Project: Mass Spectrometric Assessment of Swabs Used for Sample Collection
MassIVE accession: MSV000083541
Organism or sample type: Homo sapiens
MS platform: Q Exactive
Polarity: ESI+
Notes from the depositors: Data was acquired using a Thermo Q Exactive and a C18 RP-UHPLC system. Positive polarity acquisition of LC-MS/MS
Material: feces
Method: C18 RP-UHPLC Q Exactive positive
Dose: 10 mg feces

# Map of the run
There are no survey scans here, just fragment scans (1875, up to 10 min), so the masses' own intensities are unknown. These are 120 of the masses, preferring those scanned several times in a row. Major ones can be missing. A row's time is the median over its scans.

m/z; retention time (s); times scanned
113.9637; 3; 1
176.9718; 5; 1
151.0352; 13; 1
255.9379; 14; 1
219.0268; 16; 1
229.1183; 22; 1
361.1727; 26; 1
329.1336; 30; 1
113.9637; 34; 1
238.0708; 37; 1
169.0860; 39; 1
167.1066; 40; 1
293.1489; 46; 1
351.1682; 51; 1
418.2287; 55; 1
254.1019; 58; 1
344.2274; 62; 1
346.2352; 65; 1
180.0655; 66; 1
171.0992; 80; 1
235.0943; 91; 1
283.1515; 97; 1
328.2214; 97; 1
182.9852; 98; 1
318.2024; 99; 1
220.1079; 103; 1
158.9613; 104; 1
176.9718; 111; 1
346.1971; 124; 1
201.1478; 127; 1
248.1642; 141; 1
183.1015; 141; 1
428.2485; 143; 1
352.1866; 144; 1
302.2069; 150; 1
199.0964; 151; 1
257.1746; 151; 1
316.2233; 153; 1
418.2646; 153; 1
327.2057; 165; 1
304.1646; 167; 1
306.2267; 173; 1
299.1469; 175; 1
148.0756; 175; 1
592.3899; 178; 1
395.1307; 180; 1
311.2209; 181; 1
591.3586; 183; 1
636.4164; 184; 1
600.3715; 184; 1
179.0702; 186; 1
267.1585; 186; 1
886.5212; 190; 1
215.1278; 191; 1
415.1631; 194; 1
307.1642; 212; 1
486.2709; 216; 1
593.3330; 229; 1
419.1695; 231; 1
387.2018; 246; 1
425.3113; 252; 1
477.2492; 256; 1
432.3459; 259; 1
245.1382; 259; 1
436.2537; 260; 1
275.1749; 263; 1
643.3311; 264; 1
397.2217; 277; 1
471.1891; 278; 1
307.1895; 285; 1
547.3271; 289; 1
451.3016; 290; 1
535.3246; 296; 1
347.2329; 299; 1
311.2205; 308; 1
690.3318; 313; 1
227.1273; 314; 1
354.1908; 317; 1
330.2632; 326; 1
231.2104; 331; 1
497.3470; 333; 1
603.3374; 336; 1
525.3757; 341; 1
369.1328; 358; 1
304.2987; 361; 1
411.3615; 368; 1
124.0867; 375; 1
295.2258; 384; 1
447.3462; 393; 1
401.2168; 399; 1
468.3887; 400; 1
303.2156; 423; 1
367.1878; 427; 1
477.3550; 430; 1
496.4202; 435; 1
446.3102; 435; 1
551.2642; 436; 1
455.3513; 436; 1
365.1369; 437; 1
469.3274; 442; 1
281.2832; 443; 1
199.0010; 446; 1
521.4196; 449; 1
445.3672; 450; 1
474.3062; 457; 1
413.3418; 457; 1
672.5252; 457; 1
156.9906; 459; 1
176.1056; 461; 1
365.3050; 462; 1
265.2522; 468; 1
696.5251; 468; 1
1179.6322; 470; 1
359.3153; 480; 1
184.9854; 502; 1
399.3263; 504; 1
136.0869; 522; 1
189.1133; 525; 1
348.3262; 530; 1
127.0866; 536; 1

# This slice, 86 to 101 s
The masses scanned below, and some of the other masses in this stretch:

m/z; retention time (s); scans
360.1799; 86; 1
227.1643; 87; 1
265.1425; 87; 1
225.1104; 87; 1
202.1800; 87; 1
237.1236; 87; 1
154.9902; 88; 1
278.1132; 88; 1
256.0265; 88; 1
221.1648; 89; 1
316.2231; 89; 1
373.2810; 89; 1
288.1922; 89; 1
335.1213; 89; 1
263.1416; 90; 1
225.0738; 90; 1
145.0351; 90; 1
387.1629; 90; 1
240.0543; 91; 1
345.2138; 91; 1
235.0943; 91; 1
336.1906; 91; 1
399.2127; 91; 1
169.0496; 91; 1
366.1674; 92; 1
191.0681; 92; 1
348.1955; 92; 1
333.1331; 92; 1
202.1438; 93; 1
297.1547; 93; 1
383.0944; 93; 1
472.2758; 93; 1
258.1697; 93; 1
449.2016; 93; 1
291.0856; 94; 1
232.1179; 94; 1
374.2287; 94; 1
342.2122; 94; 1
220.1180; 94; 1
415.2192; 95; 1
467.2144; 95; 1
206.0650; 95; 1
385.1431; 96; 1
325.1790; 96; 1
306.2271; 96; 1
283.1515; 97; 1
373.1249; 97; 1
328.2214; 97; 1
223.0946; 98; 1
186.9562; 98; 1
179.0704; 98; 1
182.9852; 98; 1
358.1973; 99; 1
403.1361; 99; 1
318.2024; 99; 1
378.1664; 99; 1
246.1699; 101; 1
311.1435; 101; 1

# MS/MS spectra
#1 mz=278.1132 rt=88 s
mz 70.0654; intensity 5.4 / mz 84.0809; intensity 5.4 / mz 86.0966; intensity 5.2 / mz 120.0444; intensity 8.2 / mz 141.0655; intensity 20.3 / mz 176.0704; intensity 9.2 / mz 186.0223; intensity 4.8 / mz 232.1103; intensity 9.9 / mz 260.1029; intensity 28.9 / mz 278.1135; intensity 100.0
Composition C13H16N3O4+; not identified further.
Peak assignments:
m/z 278.1135 C13H16N3O4+ precursor
m/z 260.1029 C13H14N3O3+ (H2O lost)
m/z 176.0704 C10H10NO2+
m/z 141.0655 C6H9N2O2+
m/z 120.0444 C7H6NO+
m/z 86.0966 C5H12N+
m/z 84.0809 C5H10N+
m/z 70.0654 C4H8N+

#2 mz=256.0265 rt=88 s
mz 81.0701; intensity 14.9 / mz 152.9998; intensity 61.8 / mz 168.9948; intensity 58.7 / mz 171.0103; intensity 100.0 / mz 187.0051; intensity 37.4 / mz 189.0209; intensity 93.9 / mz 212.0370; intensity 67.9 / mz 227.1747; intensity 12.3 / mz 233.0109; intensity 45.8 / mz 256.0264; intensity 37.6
Likely iron adduct ion: FeC9H14NO4+.

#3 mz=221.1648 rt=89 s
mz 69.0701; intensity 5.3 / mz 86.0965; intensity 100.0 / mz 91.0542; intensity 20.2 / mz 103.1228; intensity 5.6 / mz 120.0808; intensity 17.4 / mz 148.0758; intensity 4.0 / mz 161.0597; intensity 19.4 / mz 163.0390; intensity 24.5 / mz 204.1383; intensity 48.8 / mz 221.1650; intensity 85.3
C13H21N2O+; most likely C13H20N2O as [M+H]+. No structure assigned. Class: Benzene and substituted derivatives.
Candidates for C13H20N2O [M+H]+, with the chance of each:
N-(5-aminopentyl)-2-phenylacetamide, NCCCCCNC(=O)Cc1ccccc1 (in silico) (23%)
none of these (77%)
Peak assignments:
m/z 221.1650 C13H21N2O+ precursor
m/z 204.1383 C13H18NO+ (NH3 lost)
m/z 120.0808 C8H10N+
m/z 103.1228 C5H15N2+
m/z 91.0542 C7H7+
m/z 86.0965 C5H12N+
m/z 69.0701 C5H9+

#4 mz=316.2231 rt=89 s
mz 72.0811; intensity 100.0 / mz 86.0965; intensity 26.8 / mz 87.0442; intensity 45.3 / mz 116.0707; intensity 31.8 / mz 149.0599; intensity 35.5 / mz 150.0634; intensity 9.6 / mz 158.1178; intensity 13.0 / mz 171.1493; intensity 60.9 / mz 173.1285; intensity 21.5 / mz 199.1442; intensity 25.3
[M+H]+ of C15H29N3O4; a weak lead is CC(C)C(N)C(=O)NC(C(=O)NC(C(=O)O)C(C)C)C(C)C or something close to it. Class: Polypeptides.
Peak assignments:
m/z 199.1442 C10H19N2O2+
m/z 173.1285 C8H17N2O2+
m/z 171.1493 C9H19N2O+
m/z 158.1178 C8H16NO2+
m/z 149.0599 C9H9O2+
m/z 116.0707 C5H10NO2+
m/z 87.0442 C4H7O2+
m/z 86.0965 C5H12N+
m/z 72.0811 C4H10N+

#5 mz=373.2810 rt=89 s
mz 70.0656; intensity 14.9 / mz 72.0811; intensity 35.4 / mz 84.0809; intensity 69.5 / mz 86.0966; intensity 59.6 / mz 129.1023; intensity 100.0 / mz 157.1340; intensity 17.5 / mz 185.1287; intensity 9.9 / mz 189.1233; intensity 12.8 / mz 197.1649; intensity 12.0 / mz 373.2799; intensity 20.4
[M+H]+ of C18H36N4O4; a weak lead is Lys-Leu-Ile, CCC(C)C(NC(=O)C(CC(C)C)NC(=O)C(N)CCCCN)C(=O)O or something close to it. Class: Polypeptides.
Peak assignments:
m/z 373.2799 C18H37N4O4+ precursor
m/z 197.1649 C11H21N2O+
m/z 189.1233 C8H17N2O3+
m/z 185.1287 C9H17N2O2+
m/z 157.1340 C8H17N2O+
m/z 129.1023 C6H13N2O+
m/z 86.0966 C5H12N+
m/z 84.0809 C5H10N+
m/z 72.0811 C4H10N+
m/z 70.0656 C4H8N+

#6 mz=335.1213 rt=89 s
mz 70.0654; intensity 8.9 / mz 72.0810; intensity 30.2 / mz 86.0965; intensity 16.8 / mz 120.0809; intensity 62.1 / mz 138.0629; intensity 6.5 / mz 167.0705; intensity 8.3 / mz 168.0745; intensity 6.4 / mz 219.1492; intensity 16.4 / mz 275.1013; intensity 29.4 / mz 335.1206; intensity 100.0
Tentative composition C14H20N2NaO6+. This ion alone may not settle the call.
Peak assignments:
m/z 335.1206 C14H20N2NaO6+ precursor
m/z 275.1013 C12H16N2NaO4+ (C2H4O2 lost)
m/z 167.0705 C9H11O3+
m/z 120.0809 C8H10N+
m/z 86.0965 C5H12N+
m/z 72.0810 C4H10N+
m/z 70.0654 C4H8N+

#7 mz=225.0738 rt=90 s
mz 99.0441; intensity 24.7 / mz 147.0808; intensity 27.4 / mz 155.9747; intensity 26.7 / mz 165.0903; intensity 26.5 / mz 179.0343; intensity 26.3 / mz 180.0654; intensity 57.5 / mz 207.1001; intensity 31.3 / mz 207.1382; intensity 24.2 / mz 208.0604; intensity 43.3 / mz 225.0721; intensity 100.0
Tentative composition C9H14NaO5+. The call may need more than this one scan. Some main peaks are unassigned, so the spectrum may be mixed.

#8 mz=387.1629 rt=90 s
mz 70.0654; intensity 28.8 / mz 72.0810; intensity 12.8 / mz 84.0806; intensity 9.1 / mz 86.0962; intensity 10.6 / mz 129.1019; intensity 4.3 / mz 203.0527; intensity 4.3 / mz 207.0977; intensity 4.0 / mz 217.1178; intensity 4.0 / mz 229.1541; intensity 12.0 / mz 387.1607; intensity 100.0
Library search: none. Formula: undetermined. By mass alone: 86.0962 C5H12N+, 84.0806 C5H10N+, 72.0810 C4H10N+, 70.0654 C4H8N+. Commonly read as 86.0962 (leucine or isoleucine immonium), 84.0806 (lysine or pipecolate immonium), 70.0654 (proline immonium), though other structures fit.

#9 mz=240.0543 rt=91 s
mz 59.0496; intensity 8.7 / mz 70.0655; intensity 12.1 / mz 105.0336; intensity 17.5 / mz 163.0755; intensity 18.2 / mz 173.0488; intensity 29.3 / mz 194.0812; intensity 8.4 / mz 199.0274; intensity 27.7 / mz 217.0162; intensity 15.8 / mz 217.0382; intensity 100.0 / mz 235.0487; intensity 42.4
Reads as metal adduct ion.

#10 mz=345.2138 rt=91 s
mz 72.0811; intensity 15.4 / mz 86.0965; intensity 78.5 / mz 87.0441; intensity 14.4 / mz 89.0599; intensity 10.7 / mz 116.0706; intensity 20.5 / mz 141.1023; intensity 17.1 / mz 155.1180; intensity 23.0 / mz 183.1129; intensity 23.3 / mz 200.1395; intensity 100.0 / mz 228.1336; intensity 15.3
[M+H]+ of C15H28N4O5; a weak lead is Asn-Ile-Val, CCC(C)C(NC(=O)C(N)CC(N)=O)C(=O)NC(C(=O)O)C(C)C or something close to it.
Candidates for C15H28N4O5 [M+H]+, with the chance of each:
Asn-Ile-Val, CCC(C)C(NC(=O)C(N)CC(N)=O)C(=O)NC(C(=O)O)C(C)C (29%)
Asn-Leu-Val, CC(C)CC(NC(=O)C(N)CC(N)=O)C(=O)NC(C(=O)O)C(C)C (7%)
none of these (64%)
Peak assignments:
m/z 228.1336 C10H18N3O3+
m/z 200.1395 C9H18N3O2+
m/z 183.1129 C9H15N2O2+
m/z 155.1180 C8H15N2O+
m/z 141.1023 C7H13N2O+
m/z 116.0706 C5H10NO2+
m/z 89.0599 C4H9O2+
m/z 87.0441 C4H7O2+
m/z 86.0965 C5H12N+
m/z 72.0811 C4H10N+

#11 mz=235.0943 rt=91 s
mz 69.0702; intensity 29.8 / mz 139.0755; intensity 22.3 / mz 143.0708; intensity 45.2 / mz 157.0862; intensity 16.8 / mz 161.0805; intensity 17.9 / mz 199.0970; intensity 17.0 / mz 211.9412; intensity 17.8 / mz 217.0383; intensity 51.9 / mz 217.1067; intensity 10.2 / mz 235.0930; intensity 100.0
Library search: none. Formula: undetermined. By mass alone: 157.0862 C8H13O3+, 143.0708 C7H11O3+, 69.0702 C5H9+.

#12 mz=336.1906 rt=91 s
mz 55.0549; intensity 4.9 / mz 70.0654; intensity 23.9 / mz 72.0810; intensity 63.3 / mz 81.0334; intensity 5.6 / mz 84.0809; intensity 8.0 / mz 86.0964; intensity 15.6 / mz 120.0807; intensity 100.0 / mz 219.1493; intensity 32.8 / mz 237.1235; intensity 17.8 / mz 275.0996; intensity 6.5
C17H26N3O4+; most likely C17H25N3O4 as [M+H]+. No structure assigned.
Candidates for C17H25N3O4 [M+H]+, with the chance of each:
Phe-Val-Ala, CC(NC(=O)C(NC(=O)C(N)Cc1ccccc1)C(C)C)C(=O)O (45%)
Phe-Ala-Val, CC(NC(=O)C(N)Cc1ccccc1)C(=O)NC(C(=O)O)C(C)C (8%)
none of these (47%)
Peak assignments:
m/z 237.1235 C12H17N2O3+ (C5H9NO lost)
m/z 219.1493 C13H19N2O+
m/z 120.0807 C8H10N+
m/z 86.0964 C5H12N+
m/z 84.0809 C5H10N+
m/z 81.0334 C5H5O+
m/z 72.0810 C4H10N+
m/z 70.0654 C4H8N+
m/z 55.0549 C4H7+

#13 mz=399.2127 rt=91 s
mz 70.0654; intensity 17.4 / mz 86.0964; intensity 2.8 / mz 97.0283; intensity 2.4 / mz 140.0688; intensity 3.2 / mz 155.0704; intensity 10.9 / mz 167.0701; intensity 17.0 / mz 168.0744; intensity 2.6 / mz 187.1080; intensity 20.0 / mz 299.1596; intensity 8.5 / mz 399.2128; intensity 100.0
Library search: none. Ranked ion formulas (unconfirmed): C19H31N2O7+, score 0.40. By mass alone: 155.0704 C8H11O3+, 86.0964 C5H12N+, 70.0654 C4H8N+. Commonly read as 70.0654 (proline immonium), though other structures fit.

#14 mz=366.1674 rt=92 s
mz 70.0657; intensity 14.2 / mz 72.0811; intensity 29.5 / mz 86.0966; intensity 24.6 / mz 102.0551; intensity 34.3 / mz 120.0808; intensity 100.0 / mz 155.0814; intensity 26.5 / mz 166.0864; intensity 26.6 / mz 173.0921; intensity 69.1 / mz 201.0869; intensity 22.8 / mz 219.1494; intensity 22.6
[M+H]+ of C17H23N3O6; a weak lead is Glu-Ala-Phe, CC(NC(=O)C(N)CCC(=O)O)C(=O)NC(Cc1ccccc1)C(=O)O or something close to it.
Candidates for C17H23N3O6 [M+H]+, with the chance of each:
Glu-Ala-Phe, CC(NC(=O)C(N)CCC(=O)O)C(=O)NC(Cc1ccccc1)C(=O)O (25%)
none of these (75%)
Peak assignments:
m/z 219.1494 C13H19N2O+
m/z 201.0869 C8H13N2O4+
m/z 173.0921 C7H13N2O3+
m/z 166.0864 C9H12NO2+
m/z 155.0814 C7H11N2O2+
m/z 120.0808 C8H10N+
m/z 102.0551 C4H8NO2+
m/z 86.0966 C5H12N+
m/z 72.0811 C4H10N+
m/z 70.0657 C4H8N+

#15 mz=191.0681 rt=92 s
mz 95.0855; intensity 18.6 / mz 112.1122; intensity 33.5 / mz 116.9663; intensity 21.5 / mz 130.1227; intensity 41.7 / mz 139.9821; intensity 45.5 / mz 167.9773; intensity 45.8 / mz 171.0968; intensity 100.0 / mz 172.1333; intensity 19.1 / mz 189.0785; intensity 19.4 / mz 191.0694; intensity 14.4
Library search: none. Formula: undetermined. By mass alone: 95.0855 C7H11+.

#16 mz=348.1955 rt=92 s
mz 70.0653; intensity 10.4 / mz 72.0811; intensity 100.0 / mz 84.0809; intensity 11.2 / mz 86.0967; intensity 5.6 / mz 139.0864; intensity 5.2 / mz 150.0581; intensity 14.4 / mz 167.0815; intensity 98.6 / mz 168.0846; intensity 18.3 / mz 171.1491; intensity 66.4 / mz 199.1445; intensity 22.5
[M+H]+ of C15H29N3O4S; a weak lead is Val-Val-Met, CSCCC(NC(=O)C(NC(=O)C(N)C(C)C)C(C)C)C(=O)O or something close to it.
Peak assignments:
m/z 199.1445 C10H19N2O2+
m/z 171.1491 C9H19N2O+
m/z 167.0815 C8H11N2O2+
m/z 150.0581 C5H12NO2S+
m/z 139.0864 C7H11N2O+
m/z 86.0967 C5H12N+
m/z 84.0809 C5H10N+
m/z 72.0811 C4H10N+
m/z 70.0653 C4H8N+

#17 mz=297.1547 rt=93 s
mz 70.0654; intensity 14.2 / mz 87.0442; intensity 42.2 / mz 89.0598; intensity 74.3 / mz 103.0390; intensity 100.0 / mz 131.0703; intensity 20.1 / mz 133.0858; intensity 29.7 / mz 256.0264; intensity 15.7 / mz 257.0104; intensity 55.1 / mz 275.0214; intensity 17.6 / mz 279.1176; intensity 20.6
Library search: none. Formula: undetermined. By mass alone: 103.0390 C4H7O3+, 89.0598 C4H9O2+, 87.0442 C4H7O2+, 70.0654 C4H8N+. Commonly read as 89.0598 (polyethylene glycol unit), though other structures fit.

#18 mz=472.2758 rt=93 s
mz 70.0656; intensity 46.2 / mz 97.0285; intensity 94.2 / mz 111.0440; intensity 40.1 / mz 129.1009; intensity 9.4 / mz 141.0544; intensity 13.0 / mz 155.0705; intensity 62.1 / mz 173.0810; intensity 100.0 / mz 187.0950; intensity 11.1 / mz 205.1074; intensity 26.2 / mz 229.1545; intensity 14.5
Composition C20H42NO11+; not identified further. Class: Organooxygen compounds.
Peak assignments:
m/z 205.1074 C9H17O5+
m/z 173.0810 C8H13O4+
m/z 155.0705 C8H11O3+
m/z 141.0544 C7H9O3+
m/z 111.0440 C6H7O2+
m/z 97.0285 C5H5O2+

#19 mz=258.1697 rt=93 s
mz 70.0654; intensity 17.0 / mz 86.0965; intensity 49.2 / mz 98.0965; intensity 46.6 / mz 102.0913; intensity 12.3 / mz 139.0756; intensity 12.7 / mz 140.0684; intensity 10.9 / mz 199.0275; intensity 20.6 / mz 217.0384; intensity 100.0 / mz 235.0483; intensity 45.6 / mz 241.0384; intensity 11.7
Tentative composition C13H24NO4+. The call may need more than this one scan.

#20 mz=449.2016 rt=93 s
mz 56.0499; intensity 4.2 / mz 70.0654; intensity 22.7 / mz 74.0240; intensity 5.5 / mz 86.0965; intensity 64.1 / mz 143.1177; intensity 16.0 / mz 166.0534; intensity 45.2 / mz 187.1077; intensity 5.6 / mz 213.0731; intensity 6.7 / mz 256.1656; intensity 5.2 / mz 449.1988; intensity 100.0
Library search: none. Formula: undetermined. By mass alone: 86.0965 C5H12N+, 74.0240 C2H4NO2+, 70.0654 C4H8N+, 56.0499 C3H6N+. Commonly read as 86.0965 (leucine or isoleucine immonium), 70.0654 (proline immonium), though other structures fit.

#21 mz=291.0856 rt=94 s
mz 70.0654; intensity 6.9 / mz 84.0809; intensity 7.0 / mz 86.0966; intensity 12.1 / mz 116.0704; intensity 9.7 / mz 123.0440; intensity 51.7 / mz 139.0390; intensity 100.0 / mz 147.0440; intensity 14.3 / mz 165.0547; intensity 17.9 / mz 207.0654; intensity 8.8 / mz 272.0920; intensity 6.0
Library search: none. Formula: undetermined. By mass alone: 116.0704 C5H10NO2+, 86.0966 C5H12N+, 84.0809 C5H10N+, 70.0654 C4H8N+.

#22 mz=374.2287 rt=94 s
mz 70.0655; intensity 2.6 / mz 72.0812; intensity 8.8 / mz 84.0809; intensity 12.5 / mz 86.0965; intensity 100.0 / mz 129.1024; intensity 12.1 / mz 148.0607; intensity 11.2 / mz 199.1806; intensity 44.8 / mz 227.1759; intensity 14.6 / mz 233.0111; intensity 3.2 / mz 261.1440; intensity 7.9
[M+H]+ of C17H31N3O6; a weak lead is Ile-Ile-Glu, CCC(C)C(N)C(=O)NC(C(=O)NC(CCC(=O)O)C(=O)O)C(C)CC or something close to it.
Candidates for C17H31N3O6 [M+H]+, with the chance of each:
Ile-Ile-Glu, CCC(C)C(N)C(=O)NC(C(=O)NC(CCC(=O)O)C(=O)O)C(C)CC (11%)
Leu-Leu-Glu, CC(C)CC(N)C(=O)NC(CC(C)C)C(=O)NC(CCC(=O)O)C(=O)O (10%)
Ile-Leu-Glu, CCC(C)C(N)C(=O)NC(CC(C)C)C(=O)NC(CCC(=O)O)C(=O)O (7%)
Leu-Ile-Glu, CCC(C)C(NC(=O)C(N)CC(C)C)C(=O)NC(CCC(=O)O)C(=O)O (5%)
none of these (67%)
Peak assignments:
m/z 261.1440 C11H21N2O5+
m/z 227.1759 C12H23N2O2+
m/z 199.1806 C11H23N2O+
m/z 148.0607 C5H10NO4+
m/z 129.1024 C6H13N2O+
m/z 86.0965 C5H12N+
m/z 84.0809 C5H10N+
m/z 72.0812 C4H10N+

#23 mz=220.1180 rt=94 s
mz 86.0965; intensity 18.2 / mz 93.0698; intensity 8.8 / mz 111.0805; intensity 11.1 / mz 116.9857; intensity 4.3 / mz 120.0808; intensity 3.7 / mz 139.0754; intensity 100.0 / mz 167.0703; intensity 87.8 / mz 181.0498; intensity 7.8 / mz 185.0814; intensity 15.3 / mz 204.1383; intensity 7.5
C9H18NO5+; most likely C9H14O5 as [M+NH4]+. No structure assigned.
Candidates for C9H14O5 [M+NH4]+, with the chance of each:
4-oxononanedioic acid, O=C(O)CCCCC(=O)CCC(=O)O (10%)
5-oxononanedioic acid, O=C(O)CCCC(=O)CCCC(=O)O (5%)
none of these (85%)
Peak assignments:
m/z 185.0814 C9H13O4+ (H2O + NH3 lost)
m/z 167.0703 C9H11O3+ (2 H2O + NH3 lost)
m/z 139.0754 C8H11O2+
m/z 111.0805 C7H11O+
m/z 93.0698 C7H9+

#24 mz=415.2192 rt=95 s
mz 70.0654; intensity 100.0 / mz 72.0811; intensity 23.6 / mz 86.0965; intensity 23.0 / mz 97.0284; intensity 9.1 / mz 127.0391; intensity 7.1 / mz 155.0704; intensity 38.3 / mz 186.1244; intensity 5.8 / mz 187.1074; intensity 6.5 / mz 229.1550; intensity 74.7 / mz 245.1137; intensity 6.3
C18H31N4O7+; most likely C18H30N4O7 as [M+H]+. No structure assigned.
Peak assignments:
m/z 245.1137 C10H17N2O5+
m/z 229.1550 C11H21N2O3+
m/z 187.1074 C8H15N2O3+
m/z 186.1244 C8H16N3O2+
m/z 155.0704 C8H11O3+
m/z 127.0391 C6H7O3+
m/z 97.0284 C5H5O2+
m/z 86.0965 C5H12N+
m/z 72.0811 C4H10N+
m/z 70.0654 C4H8N+

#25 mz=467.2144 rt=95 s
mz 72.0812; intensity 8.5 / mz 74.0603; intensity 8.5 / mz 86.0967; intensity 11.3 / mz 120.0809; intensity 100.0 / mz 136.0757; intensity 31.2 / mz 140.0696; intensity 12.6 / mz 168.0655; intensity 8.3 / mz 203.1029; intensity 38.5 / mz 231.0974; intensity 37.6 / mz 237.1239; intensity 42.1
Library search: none. Formula: undetermined. By mass alone: 120.0809 C8H10N+, 86.0967 C5H12N+, 74.0603 C3H8NO+, 72.0812 C4H10N+. Commonly read as 120.0809 (phenylalanine immonium), though other structures fit.

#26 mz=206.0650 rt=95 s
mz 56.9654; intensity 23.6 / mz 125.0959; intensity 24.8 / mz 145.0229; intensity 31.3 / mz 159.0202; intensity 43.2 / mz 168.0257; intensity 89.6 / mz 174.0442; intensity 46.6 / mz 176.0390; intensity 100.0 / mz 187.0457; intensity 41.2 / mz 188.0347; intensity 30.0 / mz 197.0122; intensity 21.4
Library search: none. Formula: undetermined.

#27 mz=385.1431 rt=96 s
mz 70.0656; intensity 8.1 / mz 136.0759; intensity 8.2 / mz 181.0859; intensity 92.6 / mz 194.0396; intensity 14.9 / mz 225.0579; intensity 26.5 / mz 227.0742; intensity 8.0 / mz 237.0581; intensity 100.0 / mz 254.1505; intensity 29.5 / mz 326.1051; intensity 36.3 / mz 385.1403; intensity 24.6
Tentative composition C17H25N2O6S+.
Peak assignments:
m/z 385.1403 C17H25N2O6S+ precursor
m/z 326.1051 C15H20NO5S+ (C2H5NO lost)
m/z 254.1505 C14H22O4+•
m/z 237.0581 C12H13O3S+
m/z 227.0742 C11H15O3S+
m/z 225.0579 C11H13O3S+
m/z 194.0396 C10H10O2S+•
m/z 181.0859 C10H13O3+
m/z 136.0759 C8H10NO+
m/z 70.0656 C4H8N+

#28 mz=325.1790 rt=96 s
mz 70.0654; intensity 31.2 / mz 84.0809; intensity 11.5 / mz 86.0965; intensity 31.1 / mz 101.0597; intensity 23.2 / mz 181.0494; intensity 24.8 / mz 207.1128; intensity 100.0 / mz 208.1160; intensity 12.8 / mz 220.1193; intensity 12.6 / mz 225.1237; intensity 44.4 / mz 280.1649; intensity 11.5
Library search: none. Formula: undetermined. By mass alone: 86.0965 C5H12N+, 84.0809 C5H10N+, 70.0654 C4H8N+. Commonly read as 86.0965 (leucine or isoleucine immonium), 70.0654 (proline immonium), though other structures fit.

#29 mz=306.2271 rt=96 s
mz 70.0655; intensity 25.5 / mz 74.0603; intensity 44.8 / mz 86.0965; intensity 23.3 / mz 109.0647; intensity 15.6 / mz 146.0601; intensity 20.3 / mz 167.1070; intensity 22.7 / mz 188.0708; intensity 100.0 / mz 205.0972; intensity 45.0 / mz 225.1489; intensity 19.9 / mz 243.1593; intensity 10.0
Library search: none. Formula: undetermined. By mass alone: 86.0965 C5H12N+, 74.0603 C3H8NO+, 70.0655 C4H8N+. Commonly read as 86.0965 (leucine or isoleucine immonium), 70.0655 (proline immonium), though other structures fit.

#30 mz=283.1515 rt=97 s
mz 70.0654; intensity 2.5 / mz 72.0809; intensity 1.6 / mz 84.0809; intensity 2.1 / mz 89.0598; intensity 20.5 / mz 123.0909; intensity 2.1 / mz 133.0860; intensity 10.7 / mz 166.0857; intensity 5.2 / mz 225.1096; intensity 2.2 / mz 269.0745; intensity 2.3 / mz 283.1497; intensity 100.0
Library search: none. Ranked ion formulas (unconfirmed): C11H19N6O3+, score 0.67. If right, neutral C11H18N6O3, [M+H]+. If C11H19N6O3+: peaks explained: 225.1096 C8H13N6O2+, 123.0909 C7H11N2+, 84.0809 C5H10N+, 72.0809 C4H10N+, 70.0654 C4H8N+.

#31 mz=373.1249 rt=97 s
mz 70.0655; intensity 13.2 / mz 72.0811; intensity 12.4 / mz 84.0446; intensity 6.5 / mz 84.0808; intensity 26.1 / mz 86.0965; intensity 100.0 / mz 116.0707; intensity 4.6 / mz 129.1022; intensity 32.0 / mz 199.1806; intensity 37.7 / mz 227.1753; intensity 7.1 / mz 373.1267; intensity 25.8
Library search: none. Ranked ion formulas (unconfirmed): C16H25N2O4S2+, score 0.35. By mass alone: 86.0965 C5H12N+, 84.0808 C5H10N+, 84.0446 C4H6NO+, 72.0811 C4H10N+, 70.0655 C4H8N+. Commonly read as 86.0965 (leucine or isoleucine immonium), 84.0808 (lysine or pipecolate immonium), though other structures fit.

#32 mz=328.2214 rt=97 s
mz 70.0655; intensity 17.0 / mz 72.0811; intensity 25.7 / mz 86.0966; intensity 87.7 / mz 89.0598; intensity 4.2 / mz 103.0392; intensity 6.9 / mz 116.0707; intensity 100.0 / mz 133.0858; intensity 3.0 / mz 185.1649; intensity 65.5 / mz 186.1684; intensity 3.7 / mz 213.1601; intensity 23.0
C16H30N3O4+; most likely C16H29N3O4 as [M+H]+. No structure assigned. Class: Carboxylic acids and derivatives.
Candidates for C16H29N3O4 [M+H]+, with the chance of each:
Ile-Val-Pro, CCC(C)C(N)C(=O)NC(C(=O)N1CCCC1C(=O)O)C(C)C (10%)
Val-Ile-Pro, CCC(C)C(NC(=O)C(N)C(C)C)C(=O)N1CCCC1C(=O)O (8%)
Leu-Val-Pro, CC(C)CC(N)C(=O)NC(C(=O)N1CCCC1C(=O)O)C(C)C (6%)
Val-Leu-Pro, CC(C)CC(NC(=O)C(N)C(C)C)C(=O)N1CCCC1C(=O)O (4%)
none of these (72%)
Peak assignments:
m/z 213.1601 C11H21N2O2+
m/z 185.1649 C10H21N2O+
m/z 116.0707 C5H10NO2+
m/z 103.0392 C4H7O3+
m/z 86.0966 C5H12N+
m/z 72.0811 C4H10N+
m/z 70.0655 C4H8N+

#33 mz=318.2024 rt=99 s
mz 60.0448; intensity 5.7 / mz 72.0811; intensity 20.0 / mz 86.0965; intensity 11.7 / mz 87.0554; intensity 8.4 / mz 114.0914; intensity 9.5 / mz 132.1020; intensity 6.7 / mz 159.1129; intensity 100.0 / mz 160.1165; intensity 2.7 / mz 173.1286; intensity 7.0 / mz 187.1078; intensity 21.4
C14H28N3O5+; most likely C14H27N3O5 as [M+H]+. No structure assigned. Class: Carboxylic acids and derivatives.
Candidates for C14H27N3O5 [M+H]+, with the chance of each:
Ser-Val-Leu, CC(C)CC(NC(=O)C(NC(=O)C(N)CO)C(C)C)C(=O)O (15%)
Ser-Val-Ile, CCC(C)C(NC(=O)C(NC(=O)C(N)CO)C(C)C)C(=O)O (12%)
none of these (73%)
Peak assignments:
m/z 187.1078 C8H15N2O3+
m/z 173.1286 C8H17N2O2+
m/z 159.1129 C7H15N2O2+
m/z 132.1020 C6H14NO2+
m/z 114.0914 C6H12NO+
m/z 87.0554 C3H7N2O+
m/z 86.0965 C5H12N+
m/z 72.0811 C4H10N+
m/z 60.0448 C2H6NO+

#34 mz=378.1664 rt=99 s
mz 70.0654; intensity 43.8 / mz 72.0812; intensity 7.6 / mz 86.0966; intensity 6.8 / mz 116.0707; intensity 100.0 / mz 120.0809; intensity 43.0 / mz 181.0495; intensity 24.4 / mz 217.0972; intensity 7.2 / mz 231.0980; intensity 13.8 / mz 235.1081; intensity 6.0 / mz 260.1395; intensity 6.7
[M+H]+ of C18H23N3O6; a weak lead is Phe-Asp-Pro, NC(Cc1ccccc1)C(=O)NC(CC(=O)O)C(=O)N1CCCC1C(=O)O or something close to it. Class: Carboxylic acids and derivatives.
Peak assignments:
m/z 260.1395 C14H18N3O2+
m/z 235.1081 C12H15N2O3+
m/z 231.0980 C9H15N2O5+
m/z 217.0972 C12H13N2O2+
m/z 181.0495 C9H9O4+
m/z 120.0809 C8H10N+
m/z 116.0707 C5H10NO2+
m/z 86.0966 C5H12N+
m/z 72.0812 C4H10N+
m/z 70.0654 C4H8N+

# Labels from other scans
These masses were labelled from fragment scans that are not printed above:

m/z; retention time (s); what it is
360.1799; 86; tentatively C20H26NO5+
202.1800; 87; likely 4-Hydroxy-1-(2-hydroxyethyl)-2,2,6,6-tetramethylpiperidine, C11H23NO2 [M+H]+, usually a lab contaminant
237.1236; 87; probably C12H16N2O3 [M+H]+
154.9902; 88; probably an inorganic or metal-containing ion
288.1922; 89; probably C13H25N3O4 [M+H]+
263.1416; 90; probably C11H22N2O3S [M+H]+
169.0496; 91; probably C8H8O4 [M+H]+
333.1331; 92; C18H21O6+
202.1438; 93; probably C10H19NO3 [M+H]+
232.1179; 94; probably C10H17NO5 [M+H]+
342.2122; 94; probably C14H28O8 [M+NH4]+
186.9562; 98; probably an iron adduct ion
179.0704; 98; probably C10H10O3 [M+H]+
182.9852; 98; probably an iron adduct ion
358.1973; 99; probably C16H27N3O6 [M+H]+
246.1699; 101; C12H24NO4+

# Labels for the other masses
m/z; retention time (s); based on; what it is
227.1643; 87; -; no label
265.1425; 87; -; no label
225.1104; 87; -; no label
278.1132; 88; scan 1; C13H16N3O4+
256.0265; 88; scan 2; probably an iron adduct ion
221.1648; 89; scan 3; probably C13H20N2O [M+H]+
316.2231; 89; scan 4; tentatively CC(C)C(N)C(=O)NC(C(=O)NC(C(=O)O)C(C)C)C(C)C or an isomer, C15H29N3O4 [M+H]+
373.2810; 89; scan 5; tentatively Lys-Leu-Ile or an isomer, C18H36N4O4 [M+H]+
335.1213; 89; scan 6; tentatively C14H20N2NaO6+
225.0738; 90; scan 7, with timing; probably [M+Na]+ of the molecule that gives 220.1180 (C9H14O5)
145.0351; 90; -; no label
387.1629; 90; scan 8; no label
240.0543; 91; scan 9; probably a metal adduct ion
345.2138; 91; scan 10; tentatively Asn-Ile-Val or an isomer, C15H28N4O5 [M+H]+
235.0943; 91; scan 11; no label
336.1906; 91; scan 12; probably C17H25N3O4 [M+H]+
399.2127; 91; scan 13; no label
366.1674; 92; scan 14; tentatively Glu-Ala-Phe or an isomer, C17H23N3O6 [M+H]+
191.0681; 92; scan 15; no label
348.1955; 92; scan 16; tentatively Val-Val-Met or an isomer, C15H29N3O4S [M+H]+
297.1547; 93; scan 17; no label
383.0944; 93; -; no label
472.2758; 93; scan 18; C20H42NO11+
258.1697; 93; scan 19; tentatively C13H24NO4+
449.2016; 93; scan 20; no label
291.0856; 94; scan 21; no label
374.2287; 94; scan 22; tentatively Ile-Ile-Glu or an isomer, C17H31N3O6 [M+H]+
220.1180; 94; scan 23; probably C9H14O5 [M+NH4]+
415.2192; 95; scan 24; probably C18H30N4O7 [M+H]+
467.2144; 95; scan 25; no label
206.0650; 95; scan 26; no label
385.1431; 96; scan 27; tentatively C17H25N2O6S+
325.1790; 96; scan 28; no label
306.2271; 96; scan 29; no label
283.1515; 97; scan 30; no label
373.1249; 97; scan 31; no label
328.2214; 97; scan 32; probably C16H29N3O4 [M+H]+
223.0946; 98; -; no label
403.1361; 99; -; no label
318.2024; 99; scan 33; probably C14H27N3O5 [M+H]+
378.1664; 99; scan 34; tentatively Phe-Asp-Pro or an isomer, C18H23N3O6 [M+H]+
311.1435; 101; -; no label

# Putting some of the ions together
- At 94 s, 2 masses probably come from one molecule, C9H14O5: 220.1180 [M+NH4]+ and 225.0738 [M+Na]+.